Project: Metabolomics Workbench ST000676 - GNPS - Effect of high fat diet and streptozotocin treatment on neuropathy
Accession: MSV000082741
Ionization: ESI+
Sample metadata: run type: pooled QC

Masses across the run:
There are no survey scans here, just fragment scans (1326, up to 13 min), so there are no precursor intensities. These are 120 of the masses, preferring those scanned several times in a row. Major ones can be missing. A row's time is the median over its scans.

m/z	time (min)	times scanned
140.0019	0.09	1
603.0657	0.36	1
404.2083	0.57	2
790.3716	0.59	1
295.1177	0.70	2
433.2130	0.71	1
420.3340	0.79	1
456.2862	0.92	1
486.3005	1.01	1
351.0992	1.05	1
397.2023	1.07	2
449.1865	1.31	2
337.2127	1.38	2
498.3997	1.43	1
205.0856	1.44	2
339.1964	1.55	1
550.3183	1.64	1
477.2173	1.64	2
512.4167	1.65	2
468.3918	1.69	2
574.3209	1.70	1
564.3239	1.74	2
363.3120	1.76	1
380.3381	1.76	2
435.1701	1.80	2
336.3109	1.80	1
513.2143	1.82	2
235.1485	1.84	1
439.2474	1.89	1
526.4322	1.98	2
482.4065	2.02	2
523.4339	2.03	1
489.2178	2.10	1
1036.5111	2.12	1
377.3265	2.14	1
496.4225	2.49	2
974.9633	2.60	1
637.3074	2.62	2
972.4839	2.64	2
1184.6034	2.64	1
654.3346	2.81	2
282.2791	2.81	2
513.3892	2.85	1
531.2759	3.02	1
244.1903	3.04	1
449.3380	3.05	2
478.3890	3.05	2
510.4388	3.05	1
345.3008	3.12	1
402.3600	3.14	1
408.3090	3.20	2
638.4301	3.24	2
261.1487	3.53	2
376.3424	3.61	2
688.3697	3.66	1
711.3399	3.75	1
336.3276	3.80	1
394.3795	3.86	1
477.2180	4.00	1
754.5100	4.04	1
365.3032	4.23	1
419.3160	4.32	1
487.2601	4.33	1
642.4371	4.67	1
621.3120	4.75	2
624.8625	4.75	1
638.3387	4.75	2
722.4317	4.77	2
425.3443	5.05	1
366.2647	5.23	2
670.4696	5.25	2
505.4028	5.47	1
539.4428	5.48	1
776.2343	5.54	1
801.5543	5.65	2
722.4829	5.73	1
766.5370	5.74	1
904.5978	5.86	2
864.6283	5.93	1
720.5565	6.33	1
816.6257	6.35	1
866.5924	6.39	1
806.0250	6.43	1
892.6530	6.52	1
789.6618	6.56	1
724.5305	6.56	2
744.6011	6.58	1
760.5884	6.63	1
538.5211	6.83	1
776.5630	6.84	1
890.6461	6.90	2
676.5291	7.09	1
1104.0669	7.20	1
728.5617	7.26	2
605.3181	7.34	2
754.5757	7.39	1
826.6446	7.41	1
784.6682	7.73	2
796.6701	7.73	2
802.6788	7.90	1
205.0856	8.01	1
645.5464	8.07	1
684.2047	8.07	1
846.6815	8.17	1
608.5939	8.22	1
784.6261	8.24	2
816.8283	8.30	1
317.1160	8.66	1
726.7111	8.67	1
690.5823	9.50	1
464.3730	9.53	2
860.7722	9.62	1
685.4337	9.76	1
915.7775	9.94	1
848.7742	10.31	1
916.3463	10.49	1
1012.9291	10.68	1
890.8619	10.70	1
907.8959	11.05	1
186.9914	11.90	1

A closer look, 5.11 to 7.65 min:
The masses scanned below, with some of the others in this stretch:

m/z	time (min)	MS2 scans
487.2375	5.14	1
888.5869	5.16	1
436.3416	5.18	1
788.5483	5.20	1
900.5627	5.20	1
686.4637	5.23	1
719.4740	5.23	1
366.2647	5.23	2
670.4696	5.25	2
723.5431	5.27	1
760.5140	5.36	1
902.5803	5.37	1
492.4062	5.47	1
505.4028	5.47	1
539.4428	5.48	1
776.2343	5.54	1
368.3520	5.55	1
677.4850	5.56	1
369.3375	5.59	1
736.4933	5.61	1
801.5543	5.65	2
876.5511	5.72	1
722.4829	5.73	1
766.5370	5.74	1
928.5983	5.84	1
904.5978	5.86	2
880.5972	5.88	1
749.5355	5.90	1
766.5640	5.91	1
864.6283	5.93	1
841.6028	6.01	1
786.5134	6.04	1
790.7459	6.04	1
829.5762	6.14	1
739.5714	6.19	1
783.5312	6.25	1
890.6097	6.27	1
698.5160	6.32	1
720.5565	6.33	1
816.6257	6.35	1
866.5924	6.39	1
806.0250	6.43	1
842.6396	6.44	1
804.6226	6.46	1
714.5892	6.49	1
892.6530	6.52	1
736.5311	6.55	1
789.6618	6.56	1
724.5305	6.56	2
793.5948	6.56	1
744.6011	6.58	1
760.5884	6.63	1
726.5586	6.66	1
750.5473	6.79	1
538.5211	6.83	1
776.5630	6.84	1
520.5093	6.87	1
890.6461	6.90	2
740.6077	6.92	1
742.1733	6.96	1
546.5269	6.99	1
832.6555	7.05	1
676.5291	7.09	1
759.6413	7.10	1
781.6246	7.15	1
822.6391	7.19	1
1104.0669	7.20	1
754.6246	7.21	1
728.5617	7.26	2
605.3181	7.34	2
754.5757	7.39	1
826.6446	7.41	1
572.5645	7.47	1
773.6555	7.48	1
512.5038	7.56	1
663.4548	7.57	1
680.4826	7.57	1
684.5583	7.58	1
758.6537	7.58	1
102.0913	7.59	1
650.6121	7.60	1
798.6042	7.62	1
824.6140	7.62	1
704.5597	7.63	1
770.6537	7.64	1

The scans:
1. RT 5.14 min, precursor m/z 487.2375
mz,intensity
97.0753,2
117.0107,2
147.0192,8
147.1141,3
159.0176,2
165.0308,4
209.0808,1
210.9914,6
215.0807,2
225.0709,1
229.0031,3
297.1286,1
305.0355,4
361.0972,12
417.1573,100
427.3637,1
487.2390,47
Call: Ion C24H41O6P2+, likely [M+H]+ of C24H40O6P2; structure open.
Ranked candidates for C24H40O6P2 [M+H]+: CC(C)(C)COP1OCC2(CO1)COP(Oc1ccc(C(C)(C)C)cc1C(C)(C)C)OC2 (in silico), p=20% | none of these, p=80%
Annotated peaks: 210.9914 = C5H9O5P2+ | 361.0972 = C15H23O6P2+ | 417.1573 = C19H31O6P2+ loss of C5H10 | 487.2390 = C24H41O6P2+ (precursor)

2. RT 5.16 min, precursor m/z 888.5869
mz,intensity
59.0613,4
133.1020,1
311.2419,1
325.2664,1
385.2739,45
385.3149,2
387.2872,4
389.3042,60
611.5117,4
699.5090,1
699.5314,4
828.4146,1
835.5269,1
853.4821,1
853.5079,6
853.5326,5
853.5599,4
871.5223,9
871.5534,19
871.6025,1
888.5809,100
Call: Losses from the precursor: NH3 to 871.5534. Low-mass fragments fit 59.0613 C2H7N2+. No confident formula. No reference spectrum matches.

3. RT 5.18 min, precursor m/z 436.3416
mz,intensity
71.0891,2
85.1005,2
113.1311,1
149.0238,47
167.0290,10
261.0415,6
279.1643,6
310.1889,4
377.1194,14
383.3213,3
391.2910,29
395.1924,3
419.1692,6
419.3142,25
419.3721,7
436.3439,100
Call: Ion formula C26H46NO4+; adduct and structure open. This scan alone may not settle the call.

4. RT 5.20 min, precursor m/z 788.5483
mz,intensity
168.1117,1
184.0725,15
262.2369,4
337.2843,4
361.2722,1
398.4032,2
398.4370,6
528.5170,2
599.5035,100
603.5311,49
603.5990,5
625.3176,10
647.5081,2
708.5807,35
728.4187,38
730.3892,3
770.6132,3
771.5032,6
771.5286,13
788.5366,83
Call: Ion C42H79NO10P+, likely [M+H]+ of C42H78NO10P; structure open. Likely class: Glycerophospholipids. This scan alone may not settle the call.
Annotated peaks: 184.0725 = C5H15NO4P+ | 262.2369 = C14H32NO3+ | 398.4370 = C26H56NO+ | 599.5035 = C39H67O4+ | 603.5311 = C39H71O4+ | 708.5807 = C42H78NO7+ loss of HPO3 | 788.5366 = C42H79NO10P+ (precursor)

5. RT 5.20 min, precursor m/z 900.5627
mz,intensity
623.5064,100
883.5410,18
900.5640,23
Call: Ion formula C47H83NO13P+; adduct and structure open. Likely class: Glycerophospholipids.

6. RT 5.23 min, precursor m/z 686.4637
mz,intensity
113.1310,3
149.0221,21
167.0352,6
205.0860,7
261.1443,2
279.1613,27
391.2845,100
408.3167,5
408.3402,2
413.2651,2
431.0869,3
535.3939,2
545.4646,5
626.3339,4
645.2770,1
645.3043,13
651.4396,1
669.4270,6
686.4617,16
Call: Tentative composition C40H64NO8+. This ion alone may not settle the call.
Annotated peaks: 205.0860 = C12H13O3+ | 279.1613 = C19H21NO+• | 391.2845 = C24H39O4+ | 686.4617 = C40H64NO8+ (precursor)

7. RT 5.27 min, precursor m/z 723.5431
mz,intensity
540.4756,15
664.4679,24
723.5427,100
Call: A weak lead: SM 34:2;O2, C39H77N2O6P, [M+Na]+.
Annotated peaks: 664.4679 = C36H68NNaO6P+ loss of C3H9N | 723.5427 = C39H77N2NaO6P+ (precursor)

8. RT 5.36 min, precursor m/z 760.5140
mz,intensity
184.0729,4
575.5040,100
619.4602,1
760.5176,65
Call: Ion formula C40H75NO10P+; adduct and structure open. Likely class: Glycerophospholipids.
Annotated peaks: 184.0729 = C5H15NO4P+ | 575.5040 = C37H67O4+ | 760.5176 = C40H75NO10P+ (precursor)

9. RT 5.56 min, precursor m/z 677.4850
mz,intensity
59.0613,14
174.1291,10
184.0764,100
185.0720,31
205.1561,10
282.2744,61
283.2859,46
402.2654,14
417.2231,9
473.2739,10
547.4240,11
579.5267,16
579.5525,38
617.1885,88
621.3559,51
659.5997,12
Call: Tentative composition C35H70N2O8P+. This scan alone may not settle the call.

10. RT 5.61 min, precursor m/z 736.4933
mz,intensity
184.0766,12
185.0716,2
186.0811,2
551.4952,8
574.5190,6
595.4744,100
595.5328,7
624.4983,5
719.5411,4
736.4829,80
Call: Ion formula C41H71NO8P+; adduct and structure open. Likely class: Glycerophospholipids.
Annotated peaks: 184.0766 = C12H10NO+ | 574.5190 = C37H68NO3+ | 595.4744 = C39H63O4+ | 624.4983 = C40H66NO4+ | 736.4829 = C41H71NO8P+ (precursor)

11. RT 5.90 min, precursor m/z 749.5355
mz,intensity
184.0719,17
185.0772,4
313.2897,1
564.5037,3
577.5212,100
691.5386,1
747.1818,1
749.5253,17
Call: Ion C40H78O10P+, likely [M+H]+ of C40H77O10P; structure open. Likely class: Glycerophospholipids.
Annotated peaks: 577.5212 = C37H69O4+ | 749.5253 = C40H78O10P+ (precursor)

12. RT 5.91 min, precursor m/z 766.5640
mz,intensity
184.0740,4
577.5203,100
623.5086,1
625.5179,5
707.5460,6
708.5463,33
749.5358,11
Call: Appears at about the same time as scan 11, and the two masses fit one molecule, C40H77O10P, as [M+H]+ there and [M+NH4]+ here. Lipid: PG 34:1 (C40H77O10P, [M+NH4]+). Only the total of carbons and double bonds is known.
Annotated peaks: 577.5203 = C37H69O4+ | 625.5179 = C34H74O7P+ | 749.5358 = C40H78O10P+ loss of NH3

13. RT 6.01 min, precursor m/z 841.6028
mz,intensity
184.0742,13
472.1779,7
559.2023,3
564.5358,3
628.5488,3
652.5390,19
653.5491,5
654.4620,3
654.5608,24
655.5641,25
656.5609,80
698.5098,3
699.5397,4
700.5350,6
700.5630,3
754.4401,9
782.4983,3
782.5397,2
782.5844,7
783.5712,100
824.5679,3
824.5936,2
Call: Tentative composition C46H86N2O9P+. This scan alone may not settle the call.
Annotated peaks: 184.0742 = C5H15NO4P+ | 654.5608 = C39H77NO4P+ | 656.5609 = C42H74NO4+

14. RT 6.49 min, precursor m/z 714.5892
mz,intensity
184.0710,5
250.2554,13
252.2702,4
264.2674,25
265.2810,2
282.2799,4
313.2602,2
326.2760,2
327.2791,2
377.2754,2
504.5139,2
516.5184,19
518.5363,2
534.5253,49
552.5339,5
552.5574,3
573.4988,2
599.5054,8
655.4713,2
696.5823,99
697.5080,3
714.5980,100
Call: C41H80NO8+ fits the precursor's mass; [M+H]+ of C41H79NO8. Structure not assigned.
Annotated peaks: 264.2674 = C18H34N+ | 282.2799 = C18H36NO+ | 534.5253 = C35H68NO2+ | 552.5339 = C35H70NO3+ | 599.5054 = C39H67O4+ | 696.5823 = C41H78NO7+ loss of H2O

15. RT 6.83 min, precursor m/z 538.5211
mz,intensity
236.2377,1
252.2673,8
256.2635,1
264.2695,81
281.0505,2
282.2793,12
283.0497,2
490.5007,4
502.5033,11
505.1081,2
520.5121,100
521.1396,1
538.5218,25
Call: Level 3: Cer 18:1;O2/16:0 | C34H67NO3 | [M+H]+.
Annotated peaks: 252.2673 = C17H34N+ | 264.2695 = C18H34N+ | 282.2793 = C18H36NO+ | 520.5121 = C34H66NO2+ loss of H2O | 538.5218 = C34H68NO3+ (precursor)

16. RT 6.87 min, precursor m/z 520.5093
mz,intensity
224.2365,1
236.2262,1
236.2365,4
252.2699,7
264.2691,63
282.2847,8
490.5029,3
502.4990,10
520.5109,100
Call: Appears at about the same time as scan 15, and together they fit one molecule, C34H67NO3, as [M+H]+ there and [M+H-H2O]+ here. The ion is then C34H66NO2+.
Annotated peaks: 236.2365 = C16H30N+ | 252.2699 = C17H34N+ | 264.2691 = C18H34N+ | 502.4990 = C34H64NO+ loss of H2O | 520.5109 = C34H66NO2+ (precursor)

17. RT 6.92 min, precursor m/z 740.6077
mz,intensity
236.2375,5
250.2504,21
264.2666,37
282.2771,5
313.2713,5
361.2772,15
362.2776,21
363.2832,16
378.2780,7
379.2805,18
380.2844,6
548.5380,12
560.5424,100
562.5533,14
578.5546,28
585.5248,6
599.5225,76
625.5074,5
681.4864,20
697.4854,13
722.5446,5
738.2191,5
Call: The fragments point to hexosylceramide: HexCer 18:1;O2/19:1, C43H81NO8, [M+H]+. Double-bond positions are not determined.
Annotated peaks: 236.2375 = C16H30N+ | 361.2772 = C26H35N+• | 378.2780 = C26H36NO+ | 548.5380 = C36H70NO2+ | 560.5424 = C37H70NO2+ | 562.5533 = C37H72NO2+ | 578.5546 = C37H72NO3+ | 599.5225 = C36H71O6+

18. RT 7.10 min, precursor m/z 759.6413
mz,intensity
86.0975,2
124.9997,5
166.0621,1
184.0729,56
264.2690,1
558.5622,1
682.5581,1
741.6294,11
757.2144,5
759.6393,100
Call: Fragments are those of a sphingomyelin. Mass fits SM 38:1;O2, C43H87N2O6P, as [M+H]+. Sum composition; the individual chains are not resolved.
Annotated peaks: 124.9997 = C2H6O4P+ | 184.0729 = C5H15NO4P+ | 741.6294 = C43H86N2O5P+ loss of H2O | 759.6393 = C43H88N2O6P+ (precursor)

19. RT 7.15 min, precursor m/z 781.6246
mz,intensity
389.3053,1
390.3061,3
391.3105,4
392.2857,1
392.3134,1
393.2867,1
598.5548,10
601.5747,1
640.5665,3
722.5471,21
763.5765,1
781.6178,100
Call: Elutes with scan 18, and the two masses fit one molecule, C43H87N2O6P, as [M+H]+ there and [M+Na]+ here. The ion is then C43H87N2NaO6P+.
Annotated peaks: 722.5471 = C40H78NNaO6P+ loss of C3H9N | 781.6178 = C43H87N2NaO6P+ (precursor)

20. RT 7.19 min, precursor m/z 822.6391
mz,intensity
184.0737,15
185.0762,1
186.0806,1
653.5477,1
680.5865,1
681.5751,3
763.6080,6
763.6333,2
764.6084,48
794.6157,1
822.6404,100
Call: Probably PC O-40:5, C48H88NO7P, as [M+H]+.
Annotated peaks: 184.0737 = C5H15NO4P+ | 764.6084 = C46H85O6P+• | 822.6404 = C48H89NO7P+ (precursor)

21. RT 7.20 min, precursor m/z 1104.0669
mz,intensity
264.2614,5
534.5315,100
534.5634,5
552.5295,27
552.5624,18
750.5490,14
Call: Tentative composition C70H139N2O6+. This scan alone may not settle the call. Some main peaks are unassigned, so the spectrum may be mixed.

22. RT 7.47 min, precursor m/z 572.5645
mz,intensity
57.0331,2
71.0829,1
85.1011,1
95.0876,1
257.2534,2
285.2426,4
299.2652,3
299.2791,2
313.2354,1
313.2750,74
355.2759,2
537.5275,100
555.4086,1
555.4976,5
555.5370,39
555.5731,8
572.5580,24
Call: Tentative composition C35H74NO4+.
Annotated peaks: 285.2426 = C17H33O3+ | 313.2750 = C19H37O3+ | 537.5275 = C35H69O3+ loss of H2O + NH3 | 555.5370 = C35H71O4+ loss of NH3 | 572.5580 = C35H74NO4+ (precursor)

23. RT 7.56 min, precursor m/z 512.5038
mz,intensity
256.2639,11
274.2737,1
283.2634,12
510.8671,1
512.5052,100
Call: Ion formula C32H66NO3+; adduct and structure open.
Annotated peaks: 256.2639 = C16H34NO+ | 274.2737 = C16H36NO2+ | 283.2634 = C18H35O2+ | 512.5052 = C32H66NO3+ (precursor)

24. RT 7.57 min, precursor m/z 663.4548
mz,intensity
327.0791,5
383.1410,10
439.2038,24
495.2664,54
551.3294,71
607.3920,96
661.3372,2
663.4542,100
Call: Putatively Tris(2,4-di-tert-butylphenyl)phosphate (C42H63O4P, [M+H]+): CC(C)(C)c1ccc(OP(=O)(Oc2ccc(C(C)(C)C)cc2C(C)(C)C)Oc2ccc(C(C)(C)C)cc2C(C)(C)C)c(C(C)(C)C)c1. Belongs to Organic acids and derivatives > Organic phosphoric acids and derivatives.
Annotated peaks: 383.1410 = C22H24O4P+ | 439.2038 = C26H32O4P+ | 495.2664 = C30H40O4P+ | 551.3294 = C34H48O4P+ | 607.3920 = C38H56O4P+ loss of C4H8 | 663.4542 = C42H64O4P+ (precursor)

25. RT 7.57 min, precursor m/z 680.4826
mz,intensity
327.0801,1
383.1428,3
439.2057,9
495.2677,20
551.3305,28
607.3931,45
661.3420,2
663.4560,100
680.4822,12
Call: Comes out with scan 24, and together they fit one molecule, C42H63O4P, as [M+H]+ there and [M+NH4]+ here. [M+NH4]+ of C42H63O4P; best candidate, uncertain: Tris(2,4-di-tert-butylphenyl)phosphate, CC(C)(C)c1ccc(OP(=O)(Oc2ccc(C(C)(C)C)cc2C(C)(C)C)Oc2ccc(C(C)(C)C)cc2C(C)(C)C)c(C(C)(C)C)c1. Likely class: Organic phosphoric acids and derivatives.
Ranked candidates for C42H63O4P [M+NH4]+: Tris(2,4-di-tert-butylphenyl)phosphate, CC(C)(C)c1ccc(OP(=O)(Oc2ccc(C(C)(C)C)cc2C(C)(C)C)Oc2ccc(C(C)(C)C)cc2C(C)(C)C)c(C(C)(C)C)c1, p=61% | tris(3,5-ditert-butylphenyl) phosphate, CC(C)(C)c1cc(OP(=O)(Oc2cc(C(C)(C)C)cc(C(C)(C)C)c2)Oc2cc(C(C)(C)C)cc(C(C)(C)C)c2)cc(C(C)(C)C)c1, p=4% | none of these, p=35%
Annotated peaks: 439.2057 = C26H32O4P+ | 495.2677 = C30H40O4P+ | 551.3305 = C34H48O4P+ | 607.3931 = C38H56O4P+ loss of C4H11N | 663.4560 = C42H64O4P+ loss of NH3 | 680.4822 = C42H67NO4P+ (precursor)

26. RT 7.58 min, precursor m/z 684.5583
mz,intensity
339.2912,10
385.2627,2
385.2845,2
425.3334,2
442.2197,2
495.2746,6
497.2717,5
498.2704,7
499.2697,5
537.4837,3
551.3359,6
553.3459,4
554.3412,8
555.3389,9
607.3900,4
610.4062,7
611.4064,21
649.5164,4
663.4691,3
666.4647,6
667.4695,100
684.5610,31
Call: Tentative composition C43H74NO5+. Some main peaks are unassigned, so the spectrum may be mixed.

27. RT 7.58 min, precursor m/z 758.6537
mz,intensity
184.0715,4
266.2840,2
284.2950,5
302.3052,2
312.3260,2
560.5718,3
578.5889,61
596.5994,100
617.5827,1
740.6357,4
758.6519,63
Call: Probably HexCer 38:0;O2, C44H87NO8, as [M+H]+.
Annotated peaks: 284.2950 = C18H38NO+ | 578.5889 = C38H76NO2+ | 596.5994 = C38H78NO3+ | 758.6519 = C44H88NO8+ (precursor)

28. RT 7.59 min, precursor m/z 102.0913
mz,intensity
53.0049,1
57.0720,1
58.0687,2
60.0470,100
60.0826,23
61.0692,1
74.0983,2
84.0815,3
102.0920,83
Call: Tentative composition C5H12NO+.

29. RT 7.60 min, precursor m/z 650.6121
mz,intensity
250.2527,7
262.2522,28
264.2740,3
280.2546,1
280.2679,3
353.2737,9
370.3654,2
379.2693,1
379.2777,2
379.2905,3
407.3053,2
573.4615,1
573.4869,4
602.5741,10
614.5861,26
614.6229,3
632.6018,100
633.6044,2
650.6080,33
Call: A weak lead: Cer 41:2;O3, C41H79NO4, [M+H]+. This scan alone may not settle the call.
Annotated peaks: 250.2527 = C17H32N+ | 262.2522 = C18H32N+ | 614.5861 = C41H76NO2+ loss of 2 H2O | 632.6018 = C41H78NO3+ loss of H2O | 650.6080 = C41H80NO4+ (precursor)

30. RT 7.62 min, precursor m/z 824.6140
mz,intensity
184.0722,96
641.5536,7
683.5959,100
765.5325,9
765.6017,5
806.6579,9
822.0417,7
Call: Ion formula C47H87NO8P+; adduct and structure open. Likely class: Glycerophospholipids.
Annotated peaks: 184.0722 = C5H15NO4P+ | 683.5959 = C45H79O4+

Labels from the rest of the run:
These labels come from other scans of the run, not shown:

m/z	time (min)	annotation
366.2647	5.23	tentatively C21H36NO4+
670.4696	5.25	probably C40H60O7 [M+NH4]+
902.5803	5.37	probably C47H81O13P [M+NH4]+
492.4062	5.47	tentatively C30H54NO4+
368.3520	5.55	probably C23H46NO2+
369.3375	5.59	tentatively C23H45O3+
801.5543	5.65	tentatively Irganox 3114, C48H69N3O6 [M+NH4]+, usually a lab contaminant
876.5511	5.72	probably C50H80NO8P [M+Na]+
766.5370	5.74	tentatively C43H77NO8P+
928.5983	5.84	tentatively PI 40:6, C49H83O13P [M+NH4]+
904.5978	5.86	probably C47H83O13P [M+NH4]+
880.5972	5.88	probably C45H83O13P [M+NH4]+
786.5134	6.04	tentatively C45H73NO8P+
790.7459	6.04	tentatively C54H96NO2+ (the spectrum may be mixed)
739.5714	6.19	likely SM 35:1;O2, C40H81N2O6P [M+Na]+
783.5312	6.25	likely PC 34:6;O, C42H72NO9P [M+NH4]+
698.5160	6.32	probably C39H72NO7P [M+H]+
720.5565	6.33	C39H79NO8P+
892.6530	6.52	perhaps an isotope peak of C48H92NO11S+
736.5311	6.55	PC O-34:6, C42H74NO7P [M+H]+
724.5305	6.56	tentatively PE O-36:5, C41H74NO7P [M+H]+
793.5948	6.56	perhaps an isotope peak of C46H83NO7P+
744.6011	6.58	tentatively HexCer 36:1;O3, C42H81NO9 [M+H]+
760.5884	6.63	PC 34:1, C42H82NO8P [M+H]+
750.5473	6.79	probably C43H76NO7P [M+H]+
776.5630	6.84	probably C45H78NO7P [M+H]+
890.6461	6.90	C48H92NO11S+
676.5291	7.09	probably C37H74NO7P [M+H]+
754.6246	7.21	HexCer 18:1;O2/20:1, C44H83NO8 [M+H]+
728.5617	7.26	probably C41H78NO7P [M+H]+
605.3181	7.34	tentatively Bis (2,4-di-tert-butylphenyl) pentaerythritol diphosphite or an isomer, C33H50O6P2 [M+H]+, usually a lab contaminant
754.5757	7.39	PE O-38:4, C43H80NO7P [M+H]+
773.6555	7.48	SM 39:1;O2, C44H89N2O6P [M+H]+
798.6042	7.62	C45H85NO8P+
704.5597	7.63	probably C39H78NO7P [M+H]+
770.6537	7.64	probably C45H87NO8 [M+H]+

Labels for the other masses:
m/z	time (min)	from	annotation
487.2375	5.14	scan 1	probably C24H40O6P2 [M+H]+
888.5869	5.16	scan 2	unlabelled
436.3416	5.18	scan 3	probably C26H46NO4+
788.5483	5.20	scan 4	probably C42H78NO10P [M+H]+
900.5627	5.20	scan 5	C47H83NO13P+
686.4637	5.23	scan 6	tentatively C40H64NO8+
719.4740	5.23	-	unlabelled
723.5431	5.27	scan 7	tentatively SM 34:2;O2, C39H77N2O6P [M+Na]+
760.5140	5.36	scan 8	C40H75NO10P+
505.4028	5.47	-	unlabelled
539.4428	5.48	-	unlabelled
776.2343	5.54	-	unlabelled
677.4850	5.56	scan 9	tentatively C35H70N2O8P+
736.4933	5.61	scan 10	C41H71NO8P+
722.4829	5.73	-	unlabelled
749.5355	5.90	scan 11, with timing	probably [M+H]+ of the molecule that gives 766.5640 (PG 34:1 or its isomer BMP)
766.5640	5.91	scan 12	PG 34:1 or its isomer BMP, C40H77O10P [M+NH4]+
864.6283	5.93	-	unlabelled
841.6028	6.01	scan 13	tentatively C46H86N2O9P+
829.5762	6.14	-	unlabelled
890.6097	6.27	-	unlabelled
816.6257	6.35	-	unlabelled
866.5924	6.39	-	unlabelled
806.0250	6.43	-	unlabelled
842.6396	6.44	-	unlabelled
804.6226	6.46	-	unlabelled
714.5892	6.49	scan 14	probably C41H79NO8 [M+H]+
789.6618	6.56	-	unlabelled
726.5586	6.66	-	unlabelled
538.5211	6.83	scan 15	Cer 18:1;O2/16:0, C34H67NO3 [M+H]+
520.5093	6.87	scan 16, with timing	probably [M+H-H2O]+ of the molecule that gives 538.5211 (Cer 18:1;O2/16:0)
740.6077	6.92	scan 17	HexCer 18:1;O2/19:1, C43H81NO8 [M+H]+
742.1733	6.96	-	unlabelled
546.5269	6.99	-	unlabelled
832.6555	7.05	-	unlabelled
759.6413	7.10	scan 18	SM 38:1;O2, C43H87N2O6P [M+H]+
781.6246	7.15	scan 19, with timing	probably [M+Na]+ of the molecule that gives 759.6413 (SM 38:1;O2)
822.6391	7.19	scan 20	likely PC O-40:5, C48H88NO7P [M+H]+
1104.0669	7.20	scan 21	tentatively C70H139N2O6+ (the spectrum may be mixed)
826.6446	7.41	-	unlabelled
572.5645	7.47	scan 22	tentatively C35H74NO4+
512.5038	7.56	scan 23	C32H66NO3+
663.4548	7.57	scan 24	putatively Tris(2,4-di-tert-butylphenyl)phosphate, C42H63O4P [M+H]+, usually a lab contaminant
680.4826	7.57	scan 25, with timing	probably [M+NH4]+ of the molecule that gives 663.4548 (putatively Tris(2,4-di-tert-butylphenyl)phosphate), usually a lab contaminant
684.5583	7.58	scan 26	tentatively C43H74NO5+ (the spectrum may be mixed)
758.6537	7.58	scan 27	likely HexCer 38:0;O2, C44H87NO8 [M+H]+
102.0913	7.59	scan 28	tentatively C5H12NO+
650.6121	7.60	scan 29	tentatively Cer 41:2;O3, C41H79NO4 [M+H]+
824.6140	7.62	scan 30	C47H87NO8P+

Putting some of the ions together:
- At 5.91 min, 2 masses probably come from one molecule, PG 34:1 or its isomer BMP (C40H77O10P): 766.5640 [M+NH4]+ and 749.5355 [M+H]+.
- At 6.83 min, 2 masses probably come from one molecule, Cer 18:1;O2/16:0 (C34H67NO3): 538.5211 [M+H]+ and 520.5093 [M+H-H2O]+.
- At 7.10 min, 2 masses probably come from one molecule, SM 38:1;O2 (C43H87N2O6P): 759.6413 [M+H]+ and 781.6246 [M+Na]+.
- At 7.57 min, 2 masses probably come from one molecule, putatively Tris(2,4-di-tert-butylphenyl)phosphate (C42H63O4P), usually a lab contaminant: 663.4548 [M+H]+ and 680.4826 [M+NH4]+.